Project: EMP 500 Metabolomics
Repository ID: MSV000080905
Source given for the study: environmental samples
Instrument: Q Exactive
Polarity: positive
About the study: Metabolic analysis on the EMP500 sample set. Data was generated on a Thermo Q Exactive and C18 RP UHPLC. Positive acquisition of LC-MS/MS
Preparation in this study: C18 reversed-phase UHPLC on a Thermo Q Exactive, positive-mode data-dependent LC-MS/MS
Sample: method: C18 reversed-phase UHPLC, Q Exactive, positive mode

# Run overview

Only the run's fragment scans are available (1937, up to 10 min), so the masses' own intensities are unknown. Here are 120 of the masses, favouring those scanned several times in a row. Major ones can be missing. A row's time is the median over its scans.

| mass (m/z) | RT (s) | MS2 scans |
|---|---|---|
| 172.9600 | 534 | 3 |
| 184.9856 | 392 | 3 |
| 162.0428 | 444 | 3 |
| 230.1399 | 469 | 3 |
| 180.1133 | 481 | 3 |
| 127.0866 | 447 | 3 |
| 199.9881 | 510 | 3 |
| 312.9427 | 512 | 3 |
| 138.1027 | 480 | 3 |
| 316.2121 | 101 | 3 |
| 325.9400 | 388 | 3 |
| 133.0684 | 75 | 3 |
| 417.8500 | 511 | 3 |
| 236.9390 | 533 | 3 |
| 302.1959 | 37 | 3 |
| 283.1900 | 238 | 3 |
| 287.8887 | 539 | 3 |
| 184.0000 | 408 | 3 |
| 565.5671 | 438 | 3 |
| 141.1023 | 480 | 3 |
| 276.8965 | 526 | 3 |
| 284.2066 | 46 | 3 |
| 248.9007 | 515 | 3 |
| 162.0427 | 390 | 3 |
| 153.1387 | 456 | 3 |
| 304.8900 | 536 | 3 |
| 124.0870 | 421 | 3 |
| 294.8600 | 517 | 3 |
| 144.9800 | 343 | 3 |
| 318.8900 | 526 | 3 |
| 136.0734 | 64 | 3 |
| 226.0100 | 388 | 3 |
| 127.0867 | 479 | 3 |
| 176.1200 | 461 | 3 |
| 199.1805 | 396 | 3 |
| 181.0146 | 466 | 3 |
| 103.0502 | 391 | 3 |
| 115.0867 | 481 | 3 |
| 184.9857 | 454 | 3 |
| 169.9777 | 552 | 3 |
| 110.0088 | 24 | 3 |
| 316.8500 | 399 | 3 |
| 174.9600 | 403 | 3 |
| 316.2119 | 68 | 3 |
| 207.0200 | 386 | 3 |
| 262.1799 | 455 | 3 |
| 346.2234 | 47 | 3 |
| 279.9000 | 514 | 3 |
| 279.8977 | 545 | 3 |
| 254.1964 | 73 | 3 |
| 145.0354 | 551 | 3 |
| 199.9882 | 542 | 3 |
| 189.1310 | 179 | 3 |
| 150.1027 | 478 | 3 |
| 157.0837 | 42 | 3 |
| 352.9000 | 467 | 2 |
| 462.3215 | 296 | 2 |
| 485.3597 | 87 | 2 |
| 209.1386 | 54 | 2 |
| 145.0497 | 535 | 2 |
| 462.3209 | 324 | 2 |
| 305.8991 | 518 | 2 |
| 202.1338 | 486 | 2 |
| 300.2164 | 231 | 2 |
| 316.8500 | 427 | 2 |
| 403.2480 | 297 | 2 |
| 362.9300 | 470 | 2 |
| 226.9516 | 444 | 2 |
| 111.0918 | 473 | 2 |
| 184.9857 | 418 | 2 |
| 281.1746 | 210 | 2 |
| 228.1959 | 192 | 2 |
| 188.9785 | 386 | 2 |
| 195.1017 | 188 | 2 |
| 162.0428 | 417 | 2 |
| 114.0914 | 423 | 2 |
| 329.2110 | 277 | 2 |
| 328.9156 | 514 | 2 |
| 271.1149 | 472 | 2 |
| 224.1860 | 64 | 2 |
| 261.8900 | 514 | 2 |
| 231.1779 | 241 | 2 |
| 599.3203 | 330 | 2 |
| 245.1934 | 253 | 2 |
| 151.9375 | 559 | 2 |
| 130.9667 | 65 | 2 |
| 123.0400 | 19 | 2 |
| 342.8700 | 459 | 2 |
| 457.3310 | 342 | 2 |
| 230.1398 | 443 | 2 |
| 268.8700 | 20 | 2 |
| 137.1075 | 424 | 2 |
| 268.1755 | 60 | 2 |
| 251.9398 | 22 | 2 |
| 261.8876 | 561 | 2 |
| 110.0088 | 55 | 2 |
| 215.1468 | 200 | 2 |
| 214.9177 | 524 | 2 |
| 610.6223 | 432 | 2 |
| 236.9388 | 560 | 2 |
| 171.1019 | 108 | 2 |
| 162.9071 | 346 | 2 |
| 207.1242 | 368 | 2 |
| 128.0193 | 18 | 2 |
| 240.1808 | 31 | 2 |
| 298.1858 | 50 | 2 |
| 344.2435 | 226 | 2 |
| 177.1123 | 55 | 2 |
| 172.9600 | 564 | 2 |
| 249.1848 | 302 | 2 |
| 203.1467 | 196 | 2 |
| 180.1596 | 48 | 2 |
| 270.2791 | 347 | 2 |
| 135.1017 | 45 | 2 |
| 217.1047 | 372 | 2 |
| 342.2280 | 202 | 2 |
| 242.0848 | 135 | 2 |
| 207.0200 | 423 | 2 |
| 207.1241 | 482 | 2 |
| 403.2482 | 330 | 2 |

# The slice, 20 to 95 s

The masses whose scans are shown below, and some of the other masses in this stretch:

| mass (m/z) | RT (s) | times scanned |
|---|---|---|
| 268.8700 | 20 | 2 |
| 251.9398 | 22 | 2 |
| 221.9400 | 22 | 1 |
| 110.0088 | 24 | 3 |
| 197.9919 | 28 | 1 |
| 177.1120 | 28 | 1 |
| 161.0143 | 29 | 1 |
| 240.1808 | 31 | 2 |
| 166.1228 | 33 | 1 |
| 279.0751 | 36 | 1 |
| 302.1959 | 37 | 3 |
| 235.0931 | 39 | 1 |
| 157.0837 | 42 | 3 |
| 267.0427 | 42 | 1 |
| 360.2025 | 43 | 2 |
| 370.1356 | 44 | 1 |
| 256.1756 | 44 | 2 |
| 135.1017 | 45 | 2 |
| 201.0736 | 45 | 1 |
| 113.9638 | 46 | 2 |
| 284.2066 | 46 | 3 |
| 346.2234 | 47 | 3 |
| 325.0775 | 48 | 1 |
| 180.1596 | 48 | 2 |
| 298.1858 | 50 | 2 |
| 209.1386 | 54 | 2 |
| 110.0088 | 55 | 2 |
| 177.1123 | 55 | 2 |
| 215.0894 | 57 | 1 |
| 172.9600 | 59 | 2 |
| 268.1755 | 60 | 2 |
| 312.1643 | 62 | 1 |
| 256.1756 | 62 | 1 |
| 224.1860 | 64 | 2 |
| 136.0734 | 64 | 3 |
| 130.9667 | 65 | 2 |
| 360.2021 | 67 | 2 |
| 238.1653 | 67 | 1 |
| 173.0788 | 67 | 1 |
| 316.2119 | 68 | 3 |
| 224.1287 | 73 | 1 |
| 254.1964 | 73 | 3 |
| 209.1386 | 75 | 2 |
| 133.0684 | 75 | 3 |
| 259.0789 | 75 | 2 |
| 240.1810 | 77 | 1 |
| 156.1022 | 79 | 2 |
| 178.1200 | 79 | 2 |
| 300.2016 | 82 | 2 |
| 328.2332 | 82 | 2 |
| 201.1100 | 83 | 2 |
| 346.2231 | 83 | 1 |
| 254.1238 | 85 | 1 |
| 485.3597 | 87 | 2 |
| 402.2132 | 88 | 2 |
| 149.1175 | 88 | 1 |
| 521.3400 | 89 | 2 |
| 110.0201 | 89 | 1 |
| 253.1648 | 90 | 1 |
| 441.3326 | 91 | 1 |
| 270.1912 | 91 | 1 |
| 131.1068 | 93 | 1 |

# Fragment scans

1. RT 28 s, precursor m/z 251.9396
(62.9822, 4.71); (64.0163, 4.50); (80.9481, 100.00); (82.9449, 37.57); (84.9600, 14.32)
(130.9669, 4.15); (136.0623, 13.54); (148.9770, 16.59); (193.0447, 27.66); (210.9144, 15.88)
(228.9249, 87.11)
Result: Likely inorganic or metal-containing ion. Confidence 0.80.

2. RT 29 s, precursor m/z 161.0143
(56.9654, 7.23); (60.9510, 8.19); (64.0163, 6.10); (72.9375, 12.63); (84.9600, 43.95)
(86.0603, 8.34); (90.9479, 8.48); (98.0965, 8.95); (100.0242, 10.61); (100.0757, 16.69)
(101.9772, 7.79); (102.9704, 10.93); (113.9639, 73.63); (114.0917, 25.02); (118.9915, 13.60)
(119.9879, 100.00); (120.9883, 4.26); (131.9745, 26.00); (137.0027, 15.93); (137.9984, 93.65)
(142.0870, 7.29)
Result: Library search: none. No confident formula.

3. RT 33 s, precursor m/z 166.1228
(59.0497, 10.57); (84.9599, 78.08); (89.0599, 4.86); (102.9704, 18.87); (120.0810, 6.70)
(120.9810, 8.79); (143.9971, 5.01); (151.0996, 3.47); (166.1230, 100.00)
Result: Ion formula C10H16NO+; adduct and structure open.

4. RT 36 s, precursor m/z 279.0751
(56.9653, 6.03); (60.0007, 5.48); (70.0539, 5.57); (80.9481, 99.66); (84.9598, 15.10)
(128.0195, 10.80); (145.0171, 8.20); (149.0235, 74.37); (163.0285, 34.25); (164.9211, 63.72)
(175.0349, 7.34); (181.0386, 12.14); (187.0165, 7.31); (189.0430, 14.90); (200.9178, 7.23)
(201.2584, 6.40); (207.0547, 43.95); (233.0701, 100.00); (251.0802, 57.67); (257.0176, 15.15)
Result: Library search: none. No confident formula. Precursor loses CO to 251.0802, CH2O2 to 233.0701.

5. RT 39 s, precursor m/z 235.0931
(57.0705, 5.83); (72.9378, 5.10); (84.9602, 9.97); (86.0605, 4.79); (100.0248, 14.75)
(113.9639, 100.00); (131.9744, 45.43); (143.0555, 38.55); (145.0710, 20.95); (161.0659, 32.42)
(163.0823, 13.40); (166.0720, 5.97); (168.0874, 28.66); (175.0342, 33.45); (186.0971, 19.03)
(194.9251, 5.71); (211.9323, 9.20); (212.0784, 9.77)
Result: Ion formula C8H15N2O6+; adduct and structure open. This scan alone may not settle the call. Much of the strong signal is not assigned to this ion.

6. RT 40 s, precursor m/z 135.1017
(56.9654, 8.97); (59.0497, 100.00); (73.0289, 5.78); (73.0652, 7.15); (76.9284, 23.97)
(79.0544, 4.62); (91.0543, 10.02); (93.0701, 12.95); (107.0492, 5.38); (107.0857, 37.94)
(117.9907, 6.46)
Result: C6H15O3+; most likely C6H14O3 as [M+H]+. No structure assigned. Confidence 0.96.
Assigned peaks:
m/z 73.0652 C4H9O+ loss of C2H6O2
m/z 73.0289 C3H5O2+
m/z 59.0497 C3H7O+ loss of C3H8O2
Ranked candidates for C6H14O3 [M+H]+:
Diglyme, COCCOCCOC (0.04)
poly(propylene glycol) macromolecule, CC(O)COC(C)CO (0.03)
1,1'-oxydi-2-propanol, CC(O)COCC(C)O (0.03)
not listed (0.90)

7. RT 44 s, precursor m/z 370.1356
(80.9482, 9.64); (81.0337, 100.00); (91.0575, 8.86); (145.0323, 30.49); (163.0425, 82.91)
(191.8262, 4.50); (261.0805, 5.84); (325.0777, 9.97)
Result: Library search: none. Candidate ion formulas, none certain: C14H28NO6S2+, score 0.75. The first would be C14H27NO6S2 as [M+H]+. Assuming C14H28NO6S2+: fragments: 325.0777 C12H21O6S2+, 261.0805 C11H17O5S+, 163.0425 C6H11O3S+, 145.0323 C6H9O2S+, 91.0575 C4H11S+, 81.0337 C5H5O+.

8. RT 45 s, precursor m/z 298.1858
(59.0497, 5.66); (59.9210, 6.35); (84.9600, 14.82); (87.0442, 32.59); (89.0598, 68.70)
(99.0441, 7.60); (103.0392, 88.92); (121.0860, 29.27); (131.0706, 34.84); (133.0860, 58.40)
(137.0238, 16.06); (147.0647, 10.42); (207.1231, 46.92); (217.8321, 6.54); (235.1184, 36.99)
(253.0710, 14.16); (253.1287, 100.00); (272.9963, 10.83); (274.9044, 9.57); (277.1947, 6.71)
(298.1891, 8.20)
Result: C12H28NO7+; most likely C12H24O7 as [M+NH4]+. No structure assigned. Confidence 0.96.
Assigned peaks:
m/z 298.1891 precursor
m/z 253.1287 C10H21O7+ loss of C2H7N
m/z 235.1184 C10H19O6+
m/z 207.1231 C9H19O5+ loss of C3H9NO2
m/z 147.0647 C6H11O4+
m/z 137.0238 C7H5O3+
m/z 133.0860 C6H13O3+ loss of C6H15NO4
m/z 131.0706 C6H11O3+
m/z 121.0860 C5H13O3+ loss of C7H15NO4
m/z 103.0392 C4H7O3+
m/z 99.0441 C5H7O2+
m/z 89.0598 C4H9O2+
m/z 87.0442 C4H7O2+
m/z 59.0497 C3H7O+
Ranked candidates for C12H24O7 [M+NH4]+:
CCOC(=O)COCCOCCOCCOCCO (0.48)
not listed (0.52)

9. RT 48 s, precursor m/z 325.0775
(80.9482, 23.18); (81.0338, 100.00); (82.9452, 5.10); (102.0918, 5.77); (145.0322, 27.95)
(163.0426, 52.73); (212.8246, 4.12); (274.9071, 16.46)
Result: Possibly a dimer of the ion at 163.0426. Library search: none. Candidate ion formulas, none certain: C15H18ClN2O2S+, score 0.38. By mass alone: 102.0918 C5H12NO+, 81.0338 C5H5O+.

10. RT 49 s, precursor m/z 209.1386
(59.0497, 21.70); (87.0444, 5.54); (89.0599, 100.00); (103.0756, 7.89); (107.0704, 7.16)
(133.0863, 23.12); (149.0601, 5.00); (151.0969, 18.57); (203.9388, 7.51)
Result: C9H21O5+; most likely C9H20O5 as [M+H]+. No structure assigned. Confidence 0.98. Likely class: Organooxygen compounds.
Assigned peaks:
m/z 151.0969 C6H15O4+ loss of C3H6O
m/z 133.0863 C6H13O3+ loss of C3H8O2
m/z 107.0704 C4H11O3+ loss of C5H10O2
m/z 103.0756 C5H11O2+ loss of C4H10O3
m/z 89.0599 C4H9O2+ loss of C5H12O3
m/z 87.0444 C4H7O2+
m/z 59.0497 C3H7O+ loss of C6H14O4
Ranked candidates for C9H20O5 [M+H]+:
COCCOCCOCCOCCO (0.11)
2-[2-[2-(2-hydroxyethoxy)ethoxy]ethoxy]propan-1-ol, CC(CO)OCCOCCOCCO (in silico) (0.07)
3-[2-[2-(2-hydroxyethoxy)ethoxy]ethoxy]propan-1-ol, OCCCOCCOCCOCCO (in silico) (0.04)
not listed (0.78)

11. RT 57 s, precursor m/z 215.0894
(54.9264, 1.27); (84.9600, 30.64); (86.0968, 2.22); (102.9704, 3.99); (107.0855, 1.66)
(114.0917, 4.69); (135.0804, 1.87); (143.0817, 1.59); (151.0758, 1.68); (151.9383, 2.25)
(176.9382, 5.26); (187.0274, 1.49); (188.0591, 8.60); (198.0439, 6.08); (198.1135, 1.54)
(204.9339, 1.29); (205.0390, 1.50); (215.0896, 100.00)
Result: Ion formula probably C8H16NaO5+. Another ion of the same compound would help confirm this.

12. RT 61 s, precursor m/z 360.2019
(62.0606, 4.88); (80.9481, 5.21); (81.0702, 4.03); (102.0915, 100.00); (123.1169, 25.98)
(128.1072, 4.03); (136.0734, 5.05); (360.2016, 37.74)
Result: C17H30NO7+; most likely C17H29NO7 as [M+H]+. No structure assigned. Confidence 0.91.
Assigned peaks:
m/z 360.2016 precursor
m/z 128.1072 C7H14NO+
m/z 123.1169 C9H15+
m/z 102.0915 C5H12NO+
m/z 81.0702 C6H9+
m/z 62.0606 C2H8NO+
Ranked candidates for C17H29NO7 [M+H]+:
CC1(C)CC(OC(=O)CC(CC(=O)O)C(=O)O)CC(C)(C)N1CCO (in silico) (0.13)
not listed (0.87)

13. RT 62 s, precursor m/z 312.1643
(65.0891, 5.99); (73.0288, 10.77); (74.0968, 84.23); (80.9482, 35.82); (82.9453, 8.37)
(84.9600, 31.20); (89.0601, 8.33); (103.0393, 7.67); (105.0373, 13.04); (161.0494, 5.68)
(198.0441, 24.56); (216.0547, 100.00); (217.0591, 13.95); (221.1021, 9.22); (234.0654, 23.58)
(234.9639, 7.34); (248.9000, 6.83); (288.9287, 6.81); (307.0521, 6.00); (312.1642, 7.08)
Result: Ion formula probably C12H26NO8+. This scan alone may not settle the call. Much of the strong signal is not assigned to this ion.

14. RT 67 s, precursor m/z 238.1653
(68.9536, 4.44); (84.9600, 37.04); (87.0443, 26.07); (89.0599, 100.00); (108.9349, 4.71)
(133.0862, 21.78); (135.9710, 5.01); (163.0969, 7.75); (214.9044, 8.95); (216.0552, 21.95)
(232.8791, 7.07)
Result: C10H24NO5+; most likely C10H20O5 as [M+NH4]+. No structure assigned. Confidence 0.94.
Assigned peaks:
m/z 163.0969 C7H15O4+ loss of C3H9NO
m/z 133.0862 C6H13O3+ loss of C4H11NO2
m/z 89.0599 C4H9O2+ loss of C6H15NO3
m/z 87.0443 C4H7O2+
Ranked candidates:
15-Crown-5, C1COCCOCCOCCOCCO1 as [M+NH4]+ (0.46)
2-[2-[2-[2-(2-aminoethoxy)ethoxy]ethoxy]ethoxy]ethanol, NCCOCCOCCOCCOCCO as [M+H]+ (0.09)
2-methyl-1,3,6,9,12-pentaoxacyclotetradecane, CC1OCCOCCOCCOCCO1 as [M+NH4]+ (0.05)
2-(methoxymethyl)-1,4,7,10-tetraoxacyclododecane, COCC1COCCOCCOCCO1 as [M+NH4]+ (0.04)
not listed (0.36)

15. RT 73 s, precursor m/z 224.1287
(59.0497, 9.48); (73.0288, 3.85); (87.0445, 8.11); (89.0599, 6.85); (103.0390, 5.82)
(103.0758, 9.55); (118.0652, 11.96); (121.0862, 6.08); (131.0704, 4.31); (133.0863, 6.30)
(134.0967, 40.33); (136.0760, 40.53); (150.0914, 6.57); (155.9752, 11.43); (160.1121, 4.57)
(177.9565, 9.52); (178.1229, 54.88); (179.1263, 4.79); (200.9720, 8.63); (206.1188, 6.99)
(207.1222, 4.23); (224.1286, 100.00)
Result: Ion formula C12H18NO3+; adduct and structure open. Confidence 0.97.
Assigned peaks:
m/z 224.1286 precursor
m/z 206.1188 C12H16NO2+ loss of H2O
m/z 178.1229 C11H16NO+ loss of CH2O2
m/z 160.1121 C11H14N+ loss of CH2O2 + H2O
m/z 150.0914 C9H12NO+ loss of C3H6O2
m/z 136.0760 C8H10NO+ loss of C4H8O2
m/z 134.0967 C9H12N+ loss of C3H6O3
m/z 131.0704 C6H11O3+ loss of C6H7N
m/z 121.0862 C5H13O3+ loss of C7H5N
m/z 118.0652 C8H8N+ loss of C4H10O3
m/z 103.0758 C5H11O2+ loss of C7H7NO
m/z 103.0390 C4H7O3+ loss of C8H11N
m/z 87.0445 C4H7O2+ loss of C8H11NO
m/z 73.0288 C3H5O2+ loss of C9H13NO
m/z 59.0497 C3H7O+ loss of C9H11NO2

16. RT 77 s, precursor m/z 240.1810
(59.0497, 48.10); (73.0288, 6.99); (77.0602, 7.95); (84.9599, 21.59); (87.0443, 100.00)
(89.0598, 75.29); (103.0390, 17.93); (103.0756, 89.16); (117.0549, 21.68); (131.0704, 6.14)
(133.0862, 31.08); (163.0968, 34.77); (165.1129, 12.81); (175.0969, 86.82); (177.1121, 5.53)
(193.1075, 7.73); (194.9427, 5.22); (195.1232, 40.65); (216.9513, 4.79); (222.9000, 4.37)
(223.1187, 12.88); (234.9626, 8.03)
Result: C10H26NO5+; most likely C10H22O5 as [M+NH4]+. No structure assigned. Confidence 0.94. Likely class: Organooxygen compounds.
Assigned peaks:
m/z 195.1232 C8H19O5+ loss of C2H7N
m/z 177.1121 C8H17O4+
m/z 165.1129 C7H17O4+ loss of C3H9NO
m/z 163.0968 C7H15O4+
m/z 131.0704 C6H11O3+
m/z 117.0549 C5H9O3+
m/z 103.0756 C5H11O2+
m/z 103.0390 C4H7O3+
m/z 89.0598 C4H9O2+
m/z 87.0443 C4H7O2+
m/z 77.0602 C3H9O2+ loss of C7H17NO3
m/z 73.0288 C3H5O2+
m/z 59.0497 C3H7O+
Ranked candidates for C10H22O5 [M+NH4]+:
Tetraglyme, COCCOCCOCCOCCOC (0.13)
not listed (0.87)

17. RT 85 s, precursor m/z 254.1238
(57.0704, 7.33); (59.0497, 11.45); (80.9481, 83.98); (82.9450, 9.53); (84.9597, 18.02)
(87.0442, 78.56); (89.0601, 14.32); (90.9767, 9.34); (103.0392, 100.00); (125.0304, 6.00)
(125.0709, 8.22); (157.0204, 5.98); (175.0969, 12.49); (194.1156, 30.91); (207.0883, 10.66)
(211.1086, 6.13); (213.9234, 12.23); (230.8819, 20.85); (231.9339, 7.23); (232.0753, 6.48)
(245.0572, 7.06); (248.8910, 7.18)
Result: C9H20NO7+; most likely C9H16O7 as [M+NH4]+. No structure assigned. Confidence 0.86.
Assigned peaks:
m/z 175.0969 C8H15O4+ loss of CH5NO3
m/z 103.0392 C4H7O3+ loss of C5H13NO4
m/z 89.0601 C4H9O2+ loss of C5H11NO5
m/z 87.0442 C4H7O2+ loss of C5H13NO5
m/z 59.0497 C3H7O+ loss of C6H13NO6
m/z 57.0704 C4H9+ loss of C5H11NO7

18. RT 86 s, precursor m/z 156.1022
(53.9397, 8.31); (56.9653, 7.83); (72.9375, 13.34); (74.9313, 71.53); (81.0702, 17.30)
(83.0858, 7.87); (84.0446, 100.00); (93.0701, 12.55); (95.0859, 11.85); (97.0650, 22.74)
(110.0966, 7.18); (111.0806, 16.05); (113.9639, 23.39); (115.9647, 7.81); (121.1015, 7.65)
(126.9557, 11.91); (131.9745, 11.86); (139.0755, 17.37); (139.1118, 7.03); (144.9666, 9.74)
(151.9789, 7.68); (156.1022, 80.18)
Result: C8H14NO2+; most likely C8H13NO2 as [M+H]+. No structure assigned. Confidence 0.79.
Assigned peaks:
m/z 156.1022 precursor
m/z 139.0755 C8H11O2+ loss of NH3
m/z 111.0806 C7H11O+ loss of CH3NO
m/z 110.0966 C7H12N+ loss of CH2O2
m/z 97.0650 C6H9O+ loss of C2H5NO
m/z 95.0859 C7H11+ loss of CH3NO2
m/z 93.0701 C7H9+ loss of CH5NO2
m/z 84.0446 C4H6NO+ loss of C4H8O
m/z 83.0858 C6H11+ loss of C2H3NO2
m/z 81.0702 C6H9+ loss of C2H5NO2

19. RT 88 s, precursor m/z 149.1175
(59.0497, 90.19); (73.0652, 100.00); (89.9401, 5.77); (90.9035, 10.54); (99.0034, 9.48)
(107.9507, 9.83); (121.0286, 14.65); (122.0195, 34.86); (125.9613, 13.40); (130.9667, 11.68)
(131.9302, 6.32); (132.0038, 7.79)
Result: C7H17O3+; most likely C7H16O3 as [M+H]+. No structure assigned. Confidence 0.93. Likely class: Organooxygen compounds.
Assigned peaks:
m/z 73.0652 C4H9O+ loss of C3H8O2
m/z 59.0497 C3H7O+ loss of C4H10O2

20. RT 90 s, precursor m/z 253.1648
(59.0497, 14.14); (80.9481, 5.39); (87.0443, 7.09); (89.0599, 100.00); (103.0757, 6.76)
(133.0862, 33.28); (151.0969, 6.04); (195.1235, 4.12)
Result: Ion formula C11H25O6+; adduct and structure open. Confidence 1.00. Likely class: Organooxygen compounds.
Assigned peaks:
m/z 195.1235 C8H19O5+ loss of C3H6O
m/z 151.0969 C6H15O4+ loss of C5H10O2
m/z 133.0862 C6H13O3+ loss of C5H12O3
m/z 103.0757 C5H11O2+ loss of C6H14O4
m/z 89.0599 C4H9O2+ loss of C7H16O4
m/z 87.0443 C4H7O2+
m/z 59.0497 C3H7O+ loss of C8H18O5

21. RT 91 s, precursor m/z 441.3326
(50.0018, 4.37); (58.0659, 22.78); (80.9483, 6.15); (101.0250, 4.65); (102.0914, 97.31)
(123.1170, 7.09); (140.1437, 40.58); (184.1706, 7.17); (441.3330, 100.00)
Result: C24H45N2O5+; most likely C24H44N2O5 as [M+H]+. No structure assigned. Confidence 0.90.
Assigned peaks:
m/z 441.3330 precursor
m/z 184.1706 C11H22NO+
m/z 140.1437 C9H18N+
m/z 123.1170 C9H15+
m/z 102.0914 C5H12NO+
m/z 58.0659 C3H8N+
m/z 50.0018 C3N+

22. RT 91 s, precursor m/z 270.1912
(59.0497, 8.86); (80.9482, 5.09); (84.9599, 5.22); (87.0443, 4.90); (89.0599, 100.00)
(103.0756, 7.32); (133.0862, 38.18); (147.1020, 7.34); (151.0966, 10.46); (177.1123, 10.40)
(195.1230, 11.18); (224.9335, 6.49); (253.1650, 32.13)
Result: C11H28NO6+; most likely C11H24O6 as [M+NH4]+. No structure assigned. Confidence 0.99.
Assigned peaks:
m/z 253.1650 C11H25O6+ loss of NH3
m/z 195.1230 C8H19O5+ loss of C3H9NO
m/z 177.1123 C8H17O4+
m/z 151.0966 C6H15O4+ loss of C5H13NO2
m/z 147.1020 C7H15O3+
m/z 133.0862 C6H13O3+
m/z 103.0756 C5H11O2+
m/z 89.0599 C4H9O2+
m/z 87.0443 C4H7O2+
m/z 59.0497 C3H7O+
Ranked candidates for C11H24O6 [M+NH4]+:
CC(CO)OCCOCCOCCOCCO (in silico) (0.10)
CC(O)COCCOCCOCCOCCO (0.10)
2,5,8,11,14-Pentaoxahexadecan-16-ol, COCCOCCOCCOCCOCCO (0.07)
not listed (0.73)

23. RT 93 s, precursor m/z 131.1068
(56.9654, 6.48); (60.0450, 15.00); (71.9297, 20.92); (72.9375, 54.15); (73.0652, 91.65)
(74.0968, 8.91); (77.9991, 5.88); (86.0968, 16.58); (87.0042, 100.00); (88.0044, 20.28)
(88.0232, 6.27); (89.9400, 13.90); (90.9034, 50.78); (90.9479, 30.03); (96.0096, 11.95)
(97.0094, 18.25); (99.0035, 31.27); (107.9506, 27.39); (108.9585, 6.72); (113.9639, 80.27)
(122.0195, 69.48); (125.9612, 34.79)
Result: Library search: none. No confident formula. By mass alone: 86.0968 C5H12N+, 74.0968 C4H12N+, 73.0652 C4H9O+, 60.0450 C2H6NO+. Possible markers: 86.0968 (leucine or isoleucine immonium).

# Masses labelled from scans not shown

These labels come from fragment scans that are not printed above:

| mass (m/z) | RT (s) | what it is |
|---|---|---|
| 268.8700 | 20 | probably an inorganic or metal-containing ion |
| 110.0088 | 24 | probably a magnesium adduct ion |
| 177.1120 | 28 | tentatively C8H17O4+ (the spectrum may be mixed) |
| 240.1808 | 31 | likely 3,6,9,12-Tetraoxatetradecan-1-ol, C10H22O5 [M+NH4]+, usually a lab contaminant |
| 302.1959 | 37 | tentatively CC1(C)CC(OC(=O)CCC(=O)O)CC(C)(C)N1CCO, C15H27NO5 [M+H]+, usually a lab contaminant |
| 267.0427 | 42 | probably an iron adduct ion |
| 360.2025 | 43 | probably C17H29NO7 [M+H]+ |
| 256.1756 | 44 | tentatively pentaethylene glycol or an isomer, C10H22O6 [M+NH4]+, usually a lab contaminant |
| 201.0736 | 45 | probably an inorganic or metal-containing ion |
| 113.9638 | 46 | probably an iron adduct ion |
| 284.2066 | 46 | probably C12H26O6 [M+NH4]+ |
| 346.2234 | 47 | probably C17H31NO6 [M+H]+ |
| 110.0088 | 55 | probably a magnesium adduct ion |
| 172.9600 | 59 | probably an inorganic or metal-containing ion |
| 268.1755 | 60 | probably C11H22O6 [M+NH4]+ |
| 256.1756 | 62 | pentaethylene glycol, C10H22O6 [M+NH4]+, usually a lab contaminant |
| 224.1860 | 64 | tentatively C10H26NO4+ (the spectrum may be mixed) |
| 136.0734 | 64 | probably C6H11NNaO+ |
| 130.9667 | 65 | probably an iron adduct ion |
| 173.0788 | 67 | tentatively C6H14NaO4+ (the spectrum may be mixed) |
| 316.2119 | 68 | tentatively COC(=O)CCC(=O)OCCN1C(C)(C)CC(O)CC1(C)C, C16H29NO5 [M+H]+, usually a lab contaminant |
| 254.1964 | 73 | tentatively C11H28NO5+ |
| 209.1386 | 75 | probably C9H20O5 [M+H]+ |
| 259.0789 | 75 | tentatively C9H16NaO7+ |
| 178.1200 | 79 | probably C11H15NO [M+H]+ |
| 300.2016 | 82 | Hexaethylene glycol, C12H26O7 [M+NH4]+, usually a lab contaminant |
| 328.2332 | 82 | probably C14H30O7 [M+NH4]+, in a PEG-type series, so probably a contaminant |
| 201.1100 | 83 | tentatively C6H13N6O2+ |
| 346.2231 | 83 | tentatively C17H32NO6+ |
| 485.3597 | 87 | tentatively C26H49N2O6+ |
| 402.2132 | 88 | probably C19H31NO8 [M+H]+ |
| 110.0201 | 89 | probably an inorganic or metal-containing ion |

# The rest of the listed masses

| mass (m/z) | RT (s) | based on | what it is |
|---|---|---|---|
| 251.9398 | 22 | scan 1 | probably an inorganic or metal-containing ion |
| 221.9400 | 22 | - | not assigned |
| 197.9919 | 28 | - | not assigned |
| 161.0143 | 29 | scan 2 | not assigned |
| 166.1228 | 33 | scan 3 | probably C10H16NO+ |
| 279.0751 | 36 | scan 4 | not assigned |
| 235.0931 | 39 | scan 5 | probably C8H15N2O6+ (the spectrum may be mixed) |
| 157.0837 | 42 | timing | probably [M+Na]+ of the molecule that gives 135.1017 (C6H14O3) |
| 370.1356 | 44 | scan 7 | not assigned |
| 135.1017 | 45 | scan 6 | probably C6H14O3 [M+H]+ |
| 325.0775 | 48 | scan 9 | not assigned |
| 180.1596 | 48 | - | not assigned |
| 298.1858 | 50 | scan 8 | probably C12H24O7 [M+NH4]+ |
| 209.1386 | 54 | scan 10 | probably C9H20O5 [M+H]+ |
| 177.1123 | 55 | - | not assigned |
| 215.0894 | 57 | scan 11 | tentatively C8H16NaO5+ |
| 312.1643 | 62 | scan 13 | tentatively C12H26NO8+ (the spectrum may be mixed) |
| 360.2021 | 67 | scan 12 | probably C17H29NO7 [M+H]+ |
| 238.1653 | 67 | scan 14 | probably C10H20O5 [M+NH4]+ |
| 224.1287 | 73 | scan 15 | C12H18NO3+ |
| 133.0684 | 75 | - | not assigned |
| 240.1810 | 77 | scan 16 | probably C10H22O5 [M+NH4]+ |
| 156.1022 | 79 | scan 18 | probably C8H13NO2 [M+H]+ |
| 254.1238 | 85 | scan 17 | probably C9H16O7 [M+NH4]+ |
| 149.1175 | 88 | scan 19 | probably C7H16O3 [M+H]+ |
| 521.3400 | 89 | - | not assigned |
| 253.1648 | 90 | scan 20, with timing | probably [M+H]+ of the molecule that gives 270.1912 (C11H24O6) |
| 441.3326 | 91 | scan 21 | probably C24H44N2O5 [M+H]+ |
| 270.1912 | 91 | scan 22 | probably C11H24O6 [M+NH4]+ |
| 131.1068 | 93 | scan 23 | not assigned |

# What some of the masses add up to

- At 45 s, 2 masses probably come from one molecule, C6H14O3: 135.1017 [M+H]+ and 157.0837 [M+Na]+.
- At 91 s, 2 masses probably come from one molecule, C11H24O6: 270.1912 [M+NH4]+ and 253.1648 [M+H]+.